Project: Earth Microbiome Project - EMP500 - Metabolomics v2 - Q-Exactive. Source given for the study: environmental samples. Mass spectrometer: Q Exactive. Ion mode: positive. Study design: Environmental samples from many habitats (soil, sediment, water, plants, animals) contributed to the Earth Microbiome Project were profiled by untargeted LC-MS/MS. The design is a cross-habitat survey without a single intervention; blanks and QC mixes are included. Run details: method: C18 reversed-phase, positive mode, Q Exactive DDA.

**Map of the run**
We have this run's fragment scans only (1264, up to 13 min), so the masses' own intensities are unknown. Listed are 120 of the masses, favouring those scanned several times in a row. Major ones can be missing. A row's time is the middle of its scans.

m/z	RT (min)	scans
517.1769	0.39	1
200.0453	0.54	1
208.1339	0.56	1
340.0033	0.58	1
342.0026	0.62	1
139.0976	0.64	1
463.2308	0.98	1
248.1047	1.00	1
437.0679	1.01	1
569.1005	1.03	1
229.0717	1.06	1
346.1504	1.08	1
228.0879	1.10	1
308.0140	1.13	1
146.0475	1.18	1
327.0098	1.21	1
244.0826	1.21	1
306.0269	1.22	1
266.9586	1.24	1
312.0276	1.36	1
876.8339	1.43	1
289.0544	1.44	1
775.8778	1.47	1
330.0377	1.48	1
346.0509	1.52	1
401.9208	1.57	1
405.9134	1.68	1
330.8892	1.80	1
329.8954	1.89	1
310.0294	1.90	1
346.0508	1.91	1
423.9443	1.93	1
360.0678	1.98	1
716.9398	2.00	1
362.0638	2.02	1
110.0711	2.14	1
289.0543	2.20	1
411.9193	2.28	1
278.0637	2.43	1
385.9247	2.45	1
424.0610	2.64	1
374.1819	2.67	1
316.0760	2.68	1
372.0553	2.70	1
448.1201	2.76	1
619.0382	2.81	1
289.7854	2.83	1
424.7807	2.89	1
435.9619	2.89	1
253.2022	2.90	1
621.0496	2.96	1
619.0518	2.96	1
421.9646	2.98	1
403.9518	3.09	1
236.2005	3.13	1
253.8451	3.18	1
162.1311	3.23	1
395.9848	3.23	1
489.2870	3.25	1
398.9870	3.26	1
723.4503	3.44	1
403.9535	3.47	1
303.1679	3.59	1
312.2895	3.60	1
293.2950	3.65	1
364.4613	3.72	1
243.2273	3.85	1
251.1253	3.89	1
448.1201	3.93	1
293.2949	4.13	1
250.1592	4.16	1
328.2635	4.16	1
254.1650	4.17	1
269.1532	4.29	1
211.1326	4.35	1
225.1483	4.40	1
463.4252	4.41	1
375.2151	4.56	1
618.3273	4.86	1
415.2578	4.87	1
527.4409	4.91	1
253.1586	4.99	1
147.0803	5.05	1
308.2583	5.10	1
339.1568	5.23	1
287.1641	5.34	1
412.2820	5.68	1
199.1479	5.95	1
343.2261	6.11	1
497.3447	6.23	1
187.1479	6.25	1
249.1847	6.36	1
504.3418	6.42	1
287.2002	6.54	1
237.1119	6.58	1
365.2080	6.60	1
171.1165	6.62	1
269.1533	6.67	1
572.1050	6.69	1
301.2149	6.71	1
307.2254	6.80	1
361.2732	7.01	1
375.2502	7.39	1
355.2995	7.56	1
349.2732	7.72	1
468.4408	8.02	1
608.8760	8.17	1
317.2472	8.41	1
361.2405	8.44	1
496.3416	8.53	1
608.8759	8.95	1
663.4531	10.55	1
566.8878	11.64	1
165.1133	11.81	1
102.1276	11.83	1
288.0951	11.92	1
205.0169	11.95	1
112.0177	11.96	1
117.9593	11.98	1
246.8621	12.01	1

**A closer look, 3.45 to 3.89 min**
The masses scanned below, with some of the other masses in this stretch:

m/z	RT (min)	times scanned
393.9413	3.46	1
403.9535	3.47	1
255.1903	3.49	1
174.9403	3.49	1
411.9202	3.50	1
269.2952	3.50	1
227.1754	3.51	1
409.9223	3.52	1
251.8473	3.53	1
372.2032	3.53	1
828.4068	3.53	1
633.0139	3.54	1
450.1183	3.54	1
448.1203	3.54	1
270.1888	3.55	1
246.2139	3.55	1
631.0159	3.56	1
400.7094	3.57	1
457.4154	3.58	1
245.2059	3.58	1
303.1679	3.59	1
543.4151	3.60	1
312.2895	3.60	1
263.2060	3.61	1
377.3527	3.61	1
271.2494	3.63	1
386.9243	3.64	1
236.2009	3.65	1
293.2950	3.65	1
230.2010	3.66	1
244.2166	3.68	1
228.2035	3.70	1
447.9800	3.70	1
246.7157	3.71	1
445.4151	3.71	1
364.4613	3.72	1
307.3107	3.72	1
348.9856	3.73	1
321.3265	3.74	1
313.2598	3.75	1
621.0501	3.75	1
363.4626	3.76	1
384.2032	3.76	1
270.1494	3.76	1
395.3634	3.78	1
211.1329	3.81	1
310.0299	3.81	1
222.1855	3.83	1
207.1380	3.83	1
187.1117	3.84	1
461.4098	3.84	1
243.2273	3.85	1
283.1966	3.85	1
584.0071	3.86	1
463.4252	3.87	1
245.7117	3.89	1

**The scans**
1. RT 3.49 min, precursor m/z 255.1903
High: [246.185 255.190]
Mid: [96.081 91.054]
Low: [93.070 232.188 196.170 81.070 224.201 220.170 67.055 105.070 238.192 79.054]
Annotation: Fragments with one fitting formula: 96.081 C6H10N+, 93.070 C7H9+, 81.070 C6H9+.

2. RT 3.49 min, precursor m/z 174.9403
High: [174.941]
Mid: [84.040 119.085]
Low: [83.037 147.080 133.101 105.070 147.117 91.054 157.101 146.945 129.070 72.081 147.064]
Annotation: Neutral losses: CO to 146.945.

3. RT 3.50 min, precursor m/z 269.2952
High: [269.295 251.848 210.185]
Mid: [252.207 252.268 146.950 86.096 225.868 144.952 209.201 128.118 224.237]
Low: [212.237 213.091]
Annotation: Neutral losses: NH3 to 252.268, C2H7N to 224.237. Fragments with one fitting formula: 86.096 C5H12N+. Commonly read as 86.096 (leucine or isoleucine immonium), though other structures fit.

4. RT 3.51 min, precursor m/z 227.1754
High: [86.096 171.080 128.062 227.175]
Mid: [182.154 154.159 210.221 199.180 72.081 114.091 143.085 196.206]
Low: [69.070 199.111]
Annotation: The ion is C12H23N2O2+. (p = 0.95). Class: Carboxylic acids and derivatives.
Peak assignments:
  227.175 precursor
  199.180 C11H23N2O+ (CO lost)
  182.154 C11H20NO+ (CH3NO lost)
  154.159 C10H20N+ (C2H3NO2 lost)
  114.091 C6H12NO+ (C6H11NO lost)
  86.096 C5H12N+ (C7H11NO2 lost)
  72.081 C4H10N+ (C8H13NO2 lost)
  69.070 C5H9+ (C7H14N2O2 lost)
Possible structures (probability):
  Cyclo(L-leucyl-leucyl), CC(C)CC1NC(=O)C(CC(C)C)NC1=O as [M+H]+ (0.10)
  Cyclo-(Leu-Ile), CCC(C)C1N=C(O)C(CC(C)C)N=C1O as [M+H]+ (0.09)
  Leucylleucine, CC(C)CC(N)C(=O)NC(CC(C)C)C(=O)O as [M+H-H2O]+ (0.06)
  something else (0.75)

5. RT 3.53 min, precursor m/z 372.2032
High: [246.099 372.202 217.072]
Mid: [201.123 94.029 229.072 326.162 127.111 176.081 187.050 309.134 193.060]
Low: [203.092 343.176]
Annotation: Best ion formula, uncertain: C19H26N5O3+. A better scan would help confirm this. (p = 0.64).
Peak assignments:
  372.202 precursor
  343.176 C18H23N4O3+ (CH3N lost)
  326.162 C17H20N5O2+ (C2H6O lost)
  309.134 C17H17N4O2+
  246.099 C11H12N5O2+ (C8H14O lost)
  229.072 C11H9N4O2+ (C8H17NO lost)
  217.072 C10H9N4O2+ (C9H17NO lost)
  203.092 C10H11N4O+ (C9H15NO2 lost)
  201.123 C9H17N2O3+ (C10H9N3 lost)
  193.060 C9H9N2O3+ (C10H17N3 lost)
  187.050 C10H7N2O2+ (C9H19N3O lost)
  176.081 C9H10N3O+ (C10H16N2O2 lost)
  127.111 C8H15O+
  94.029 C5H4NO+

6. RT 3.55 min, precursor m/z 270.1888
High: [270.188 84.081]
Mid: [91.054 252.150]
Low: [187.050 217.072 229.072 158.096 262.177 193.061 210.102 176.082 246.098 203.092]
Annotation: Fragments with one fitting formula: 84.081 C5H10N+. Commonly read as 84.081 (lysine or pipecolate immonium), though other structures fit.

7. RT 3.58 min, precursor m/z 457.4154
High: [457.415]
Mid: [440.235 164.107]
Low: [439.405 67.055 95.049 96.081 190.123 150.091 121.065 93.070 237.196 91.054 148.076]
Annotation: Neutral losses: H2O to 439.405. Fragments with one fitting formula: 164.107 C10H14NO+, 150.091 C9H12NO+, 121.065 C8H9O+, 96.081 C6H10N+, 95.049 C6H7O+, 93.070 C7H9+, 91.054 C7H7+, 67.055 C5H7+.

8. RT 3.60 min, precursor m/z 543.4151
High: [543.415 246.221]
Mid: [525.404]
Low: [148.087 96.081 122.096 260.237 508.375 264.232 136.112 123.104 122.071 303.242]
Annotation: The ion is C33H55N2O4+. (p = 0.99).
Peak assignments:
  543.415 precursor
  525.404 C33H53N2O3+ (H2O lost)
  246.221 C17H28N+
  96.081 C6H10N+

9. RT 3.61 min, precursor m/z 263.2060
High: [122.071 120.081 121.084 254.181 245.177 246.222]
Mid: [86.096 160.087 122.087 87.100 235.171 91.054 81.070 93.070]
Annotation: Fragments with one fitting formula: 86.096 C5H12N+. Commonly read as 86.096 (leucine or isoleucine immonium), though other structures fit.

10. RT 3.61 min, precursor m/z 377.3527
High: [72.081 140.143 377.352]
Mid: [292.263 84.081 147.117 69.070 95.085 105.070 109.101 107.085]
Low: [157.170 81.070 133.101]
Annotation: C24H45N2O+; most likely C24H44N2O as [M+H]+. No structure assigned. (p = 0.95).
Peak assignments:
  377.352 precursor
  292.263 C19H34NO+ (C5H11N lost)
  157.170 C9H21N2+
  147.117 C11H15+
  140.143 C9H18N+
  133.101 C10H13+
  109.101 C8H13+
  107.085 C8H11+
  105.070 C8H9+
  95.085 C7H11+
  84.081 C5H10N+
  81.070 C6H9+
  72.081 C4H10N+
  69.070 C5H9+

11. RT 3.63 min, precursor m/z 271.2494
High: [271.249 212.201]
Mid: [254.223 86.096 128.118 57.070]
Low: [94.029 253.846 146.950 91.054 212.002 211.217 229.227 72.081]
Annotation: C14H31N4O+; most likely C14H30N4O as [M+H]+. No structure assigned. (p = 0.97).
Peak assignments:
  271.249 precursor
  254.223 C14H28N3O+ (NH3 lost)
  229.227 C13H29N2O+ (CH2N2 lost)
  212.201 C13H26NO+ (CH5N3 lost)
  211.217 C13H27N2+ (CH4N2O lost)
  128.118 C6H14N3+ (C8H17NO lost)
  94.029 C5H4NO+
  91.054 C7H7+
  86.096 C5H12N+ (C9H19N3O lost)
  72.081 C4H10N+ (C10H21N3O lost)
  57.070 C4H9+

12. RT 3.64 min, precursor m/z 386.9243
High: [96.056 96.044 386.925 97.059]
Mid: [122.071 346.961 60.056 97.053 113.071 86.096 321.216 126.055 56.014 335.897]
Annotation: Fragments with one fitting formula: 126.055 C6H8NO2+, 122.071 C6H8N3+, 113.071 C5H9N2O+, 96.056 C4H6N3+, 96.044 C5H6NO+, 86.096 C5H12N+, 56.014 C2H2NO+.

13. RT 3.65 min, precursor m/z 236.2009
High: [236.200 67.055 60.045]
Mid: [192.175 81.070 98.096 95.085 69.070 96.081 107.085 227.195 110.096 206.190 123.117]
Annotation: The ion is C15H26NO+. (p = 0.96).
Peak assignments:
  236.200 precursor
  206.190 C14H24N+ (CH2O lost)
  192.175 C13H22N+ (C2H4O lost)
  123.117 C9H15+ (C6H11NO lost)
  110.096 C7H12N+ (C8H14O lost)
  107.085 C8H11+ (C7H15NO lost)
  98.096 C6H12N+ (C9H14O lost)
  96.081 C6H10N+ (C9H16O lost)
  95.085 C7H11+ (C8H15NO lost)
  81.070 C6H9+ (C9H17NO lost)
  69.070 C5H9+ (C10H17NO lost)
  67.055 C5H7+ (C10H19NO lost)
  60.045 C2H6NO+ (C13H20 lost)

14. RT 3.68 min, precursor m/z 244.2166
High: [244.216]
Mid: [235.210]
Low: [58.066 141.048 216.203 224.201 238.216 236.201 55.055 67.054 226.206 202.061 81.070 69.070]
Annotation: Neutral losses: H2O to 226.206.

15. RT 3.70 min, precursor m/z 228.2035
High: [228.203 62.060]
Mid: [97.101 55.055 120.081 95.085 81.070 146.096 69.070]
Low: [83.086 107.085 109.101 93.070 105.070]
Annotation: Fragments with one fitting formula: 62.060 C2H8NO+.

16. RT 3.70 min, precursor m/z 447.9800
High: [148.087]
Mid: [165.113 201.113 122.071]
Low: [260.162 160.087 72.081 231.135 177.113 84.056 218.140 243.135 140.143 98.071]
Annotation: Fragments with one fitting formula: 165.113 C8H13N4+, 160.087 C9H10N3+, 148.087 C8H10N3+, 140.143 C9H18N+, 122.071 C6H8N3+, 98.071 C4H8N3+, 84.056 C3H6N3+, 72.081 C4H10N+.

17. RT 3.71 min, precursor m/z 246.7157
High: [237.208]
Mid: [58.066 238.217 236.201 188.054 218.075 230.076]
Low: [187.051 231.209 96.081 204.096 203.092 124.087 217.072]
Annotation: Unassigned.

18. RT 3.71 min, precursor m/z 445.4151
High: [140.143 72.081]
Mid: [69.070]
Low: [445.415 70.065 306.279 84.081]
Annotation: C29H53N2O+; most likely C29H52N2O as [M+H]+. No structure assigned. (p = 0.94).
Peak assignments:
  445.415 precursor
  140.143 C9H18N+
  72.081 C4H10N+
  70.065 C4H8N+
  69.070 C5H9+
Possible structures for C29H52N2O [M+H]+ (probability):
  CC(C)=CCNCCCCN(CC=C(C)C)CC1C(C)=CCC2C(C)(C)C(O)CCC12C (0.54)
  something else (0.46)

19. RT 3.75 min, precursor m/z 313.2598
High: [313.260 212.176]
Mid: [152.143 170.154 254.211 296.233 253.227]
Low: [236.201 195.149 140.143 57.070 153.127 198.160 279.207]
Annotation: C16H33N4O2+; most likely C16H32N4O2 as [M+H]+. No structure assigned. (p = 0.96).
Peak assignments:
  313.260 precursor
  296.233 C16H30N3O2+ (NH3 lost)
  254.211 C15H28NO2+ (CH5N3 lost)
  253.227 C15H29N2O+ (CH4N2O lost)
  236.201 C15H26NO+ (CH7N3O lost)
  212.176 C11H22N3O+ (C5H11NO lost)
  198.160 C10H20N3O+ (C6H13NO lost)
  195.149 C11H19N2O+ (C5H14N2O lost)
  170.154 C10H20NO+ (C6H13N3O lost)
  153.127 C10H17O+ (C6H16N4O lost)
  152.143 C10H18N+ (C6H15N3O2 lost)
  140.143 C9H18N+ (C7H15N3O2 lost)
  57.070 C4H9+

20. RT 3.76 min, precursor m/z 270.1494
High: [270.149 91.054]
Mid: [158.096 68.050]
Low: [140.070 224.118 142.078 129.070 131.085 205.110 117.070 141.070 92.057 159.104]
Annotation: The ion is C17H20NO2+. (p = 0.96).
Peak assignments:
  270.149 precursor
  158.096 C11H12N+ (C6H8O2 lost)
  140.070 C7H10NO2+ (C10H10 lost)
  131.085 C10H11+ (C7H9NO2 lost)
  129.070 C10H9+ (C7H11NO2 lost)
  91.054 C7H7+ (C10H13NO2 lost)
  68.050 C4H6N+

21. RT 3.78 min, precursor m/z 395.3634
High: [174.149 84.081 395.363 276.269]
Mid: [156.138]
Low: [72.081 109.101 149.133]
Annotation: Best ion formula, uncertain: C24H47N2O2+. (p = 0.82).
Peak assignments:
  395.363 precursor
  276.269 C19H34N+ (C5H13NO2 lost)
  174.149 C9H20NO2+
  156.138 C9H18NO+
  84.081 C5H10N+
  72.081 C4H10N+

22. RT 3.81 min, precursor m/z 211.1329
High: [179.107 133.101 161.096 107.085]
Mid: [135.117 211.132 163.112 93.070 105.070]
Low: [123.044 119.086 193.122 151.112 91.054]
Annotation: The ion is C12H19O3+. (p = 1.00).
Peak assignments:
  211.132 precursor
  193.122 C12H17O2+ (H2O lost)
  179.107 C11H15O2+ (CH4O lost)
  163.112 C11H15O+ (CH4O2 lost)
  161.096 C11H13O+
  151.112 C10H15O+ (C2H4O2 lost)
  135.117 C10H15+ (C2H4O3 lost)
  133.101 C10H13+ (C2H6O3 lost)
  123.044 C7H7O2+ (C5H12O lost)
  119.086 C9H11+ (C3H8O3 lost)
  107.085 C8H11+ (C4H8O3 lost)
  105.070 C8H9+ (C4H10O3 lost)
  93.070 C7H9+ (C5H10O3 lost)
  91.054 C7H7+ (C5H12O3 lost)

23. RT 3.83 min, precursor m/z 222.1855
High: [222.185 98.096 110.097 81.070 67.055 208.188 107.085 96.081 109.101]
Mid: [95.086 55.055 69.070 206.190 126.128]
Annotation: The ion is C14H24NO+. (p = 0.99).
Peak assignments:
  222.185 precursor
  126.128 C8H16N+ (C6H8O lost)
  110.097 C7H12N+ (C7H12O lost)
  109.101 C8H13+ (C6H11NO lost)
  107.085 C8H11+ (C6H13NO lost)
  98.096 C6H12N+ (C8H12O lost)
  96.081 C6H10N+ (C8H14O lost)
  95.086 C7H11+ (C7H13NO lost)
  81.070 C6H9+ (C8H15NO lost)
  69.070 C5H9+ (C9H15NO lost)
  67.055 C5H7+ (C9H17NO lost)
  55.055 C4H7+ (C10H17NO lost)

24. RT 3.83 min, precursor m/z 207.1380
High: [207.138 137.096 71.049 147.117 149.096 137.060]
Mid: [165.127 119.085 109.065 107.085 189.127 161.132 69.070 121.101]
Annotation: The ion is C13H19O2+. (p = 0.99).
Peak assignments:
  207.138 precursor
  189.127 C13H17O+ (H2O lost)
  165.127 C11H17O+ (C2H2O lost)
  161.132 C12H17+ (CH2O2 lost)
  149.096 C10H13O+ (C3H6O lost)
  147.117 C11H15+ (C2H4O2 lost)
  137.096 C9H13O+ (C4H6O lost)
  137.060 C8H9O2+ (C5H10 lost)
  121.101 C9H13+ (C4H6O2 lost)
  119.085 C9H11+ (C4H8O2 lost)
  109.065 C7H9O+ (C6H10O lost)
  107.085 C8H11+ (C5H8O2 lost)
  71.049 C4H7O+ (C9H12O lost)
  69.070 C5H9+ (C8H10O2 lost)
Possible structures for C13H18O2 [M+H]+ (probability):
  4-Oxo-b-ionone, CC(=O)C=CC1=C(C)C(=O)CCC1(C)C (0.11)
  3,5,5-trimethyl-4-(3-oxobutylidene)cyclohex-2-en-1-one, CC(=O)CC=C1C(C)=CC(=O)CC1(C)C (0.03)
  something else (0.86)

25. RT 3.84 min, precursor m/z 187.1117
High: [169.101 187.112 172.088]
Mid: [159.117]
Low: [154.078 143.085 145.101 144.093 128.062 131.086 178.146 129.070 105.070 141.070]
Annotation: The ion is C13H15O+. (p = 0.98).
Peak assignments:
  187.112 precursor
  172.088 C12H12O+•
  169.101 C13H13+ (H2O lost)
  159.117 C12H15+ (CO lost)
  145.101 C11H13+ (C2H2O lost)
  143.085 C11H11+ (C2H4O lost)
  131.086 C10H11+ (C3H4O lost)

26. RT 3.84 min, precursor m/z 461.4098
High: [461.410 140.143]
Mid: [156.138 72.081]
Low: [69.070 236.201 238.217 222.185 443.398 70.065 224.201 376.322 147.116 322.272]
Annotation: The ion is C29H53N2O2+. (p = 0.99).
Peak assignments:
  461.410 precursor
  443.398 C29H51N2O+ (H2O lost)
  376.322 C24H42NO2+ (C5H11N lost)
  238.217 C15H28NO+
  236.201 C15H26NO+
  224.201 C14H26NO+
  222.185 C14H24NO+
  156.138 C9H18NO+
  147.116 C11H15+
  140.143 C9H18N+
  72.081 C4H10N+
  70.065 C4H8N+
  69.070 C5H9+

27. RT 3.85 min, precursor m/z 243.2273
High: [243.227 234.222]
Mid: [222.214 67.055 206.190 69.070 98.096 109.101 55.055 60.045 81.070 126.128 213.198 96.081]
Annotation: Unknown.

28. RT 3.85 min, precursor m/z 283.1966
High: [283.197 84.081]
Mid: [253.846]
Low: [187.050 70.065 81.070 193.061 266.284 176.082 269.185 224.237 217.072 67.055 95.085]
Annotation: Fragments with one fitting formula: 84.081 C5H10N+, 81.070 C6H9+, 70.065 C4H8N+, 67.055 C5H7+. Commonly read as 84.081 (lysine or pipecolate immonium), though other structures fit.

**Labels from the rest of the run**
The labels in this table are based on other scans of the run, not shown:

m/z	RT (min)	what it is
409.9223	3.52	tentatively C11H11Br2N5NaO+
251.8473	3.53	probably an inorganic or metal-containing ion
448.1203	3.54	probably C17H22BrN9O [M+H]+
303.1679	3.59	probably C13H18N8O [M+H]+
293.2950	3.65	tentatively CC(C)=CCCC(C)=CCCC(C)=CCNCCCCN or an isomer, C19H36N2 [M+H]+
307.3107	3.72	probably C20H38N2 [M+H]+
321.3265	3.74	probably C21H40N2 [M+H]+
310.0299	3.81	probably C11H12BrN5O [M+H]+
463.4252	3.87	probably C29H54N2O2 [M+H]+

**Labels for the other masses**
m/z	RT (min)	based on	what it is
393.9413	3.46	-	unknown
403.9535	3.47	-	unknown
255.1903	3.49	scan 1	unknown
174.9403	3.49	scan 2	unknown
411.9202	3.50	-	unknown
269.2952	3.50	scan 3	unknown
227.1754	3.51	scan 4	C12H23N2O2+
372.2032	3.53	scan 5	tentatively C19H26N5O3+
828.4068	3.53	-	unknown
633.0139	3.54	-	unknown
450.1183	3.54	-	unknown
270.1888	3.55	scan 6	unknown
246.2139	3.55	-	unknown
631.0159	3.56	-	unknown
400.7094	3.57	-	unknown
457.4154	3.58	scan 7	unknown
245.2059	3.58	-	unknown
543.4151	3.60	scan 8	C33H55N2O4+
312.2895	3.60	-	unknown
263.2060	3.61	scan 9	unknown
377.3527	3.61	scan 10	probably C24H44N2O [M+H]+
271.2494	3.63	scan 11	probably C14H30N4O [M+H]+
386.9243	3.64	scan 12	unknown
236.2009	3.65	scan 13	C15H26NO+
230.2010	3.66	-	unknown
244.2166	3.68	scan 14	unknown
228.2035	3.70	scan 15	unknown
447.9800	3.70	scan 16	unknown
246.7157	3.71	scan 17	unknown
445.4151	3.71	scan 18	probably C29H52N2O [M+H]+
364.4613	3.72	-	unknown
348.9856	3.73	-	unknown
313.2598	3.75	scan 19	probably C16H32N4O2 [M+H]+
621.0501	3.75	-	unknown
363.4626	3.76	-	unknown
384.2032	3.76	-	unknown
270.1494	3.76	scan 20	C17H20NO2+
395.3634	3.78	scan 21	tentatively C24H47N2O2+
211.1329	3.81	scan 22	C12H19O3+
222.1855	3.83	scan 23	C14H24NO+
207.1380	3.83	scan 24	C13H19O2+
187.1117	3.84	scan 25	C13H15O+
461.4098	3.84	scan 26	C29H53N2O2+
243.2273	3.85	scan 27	unknown
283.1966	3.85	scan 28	unknown
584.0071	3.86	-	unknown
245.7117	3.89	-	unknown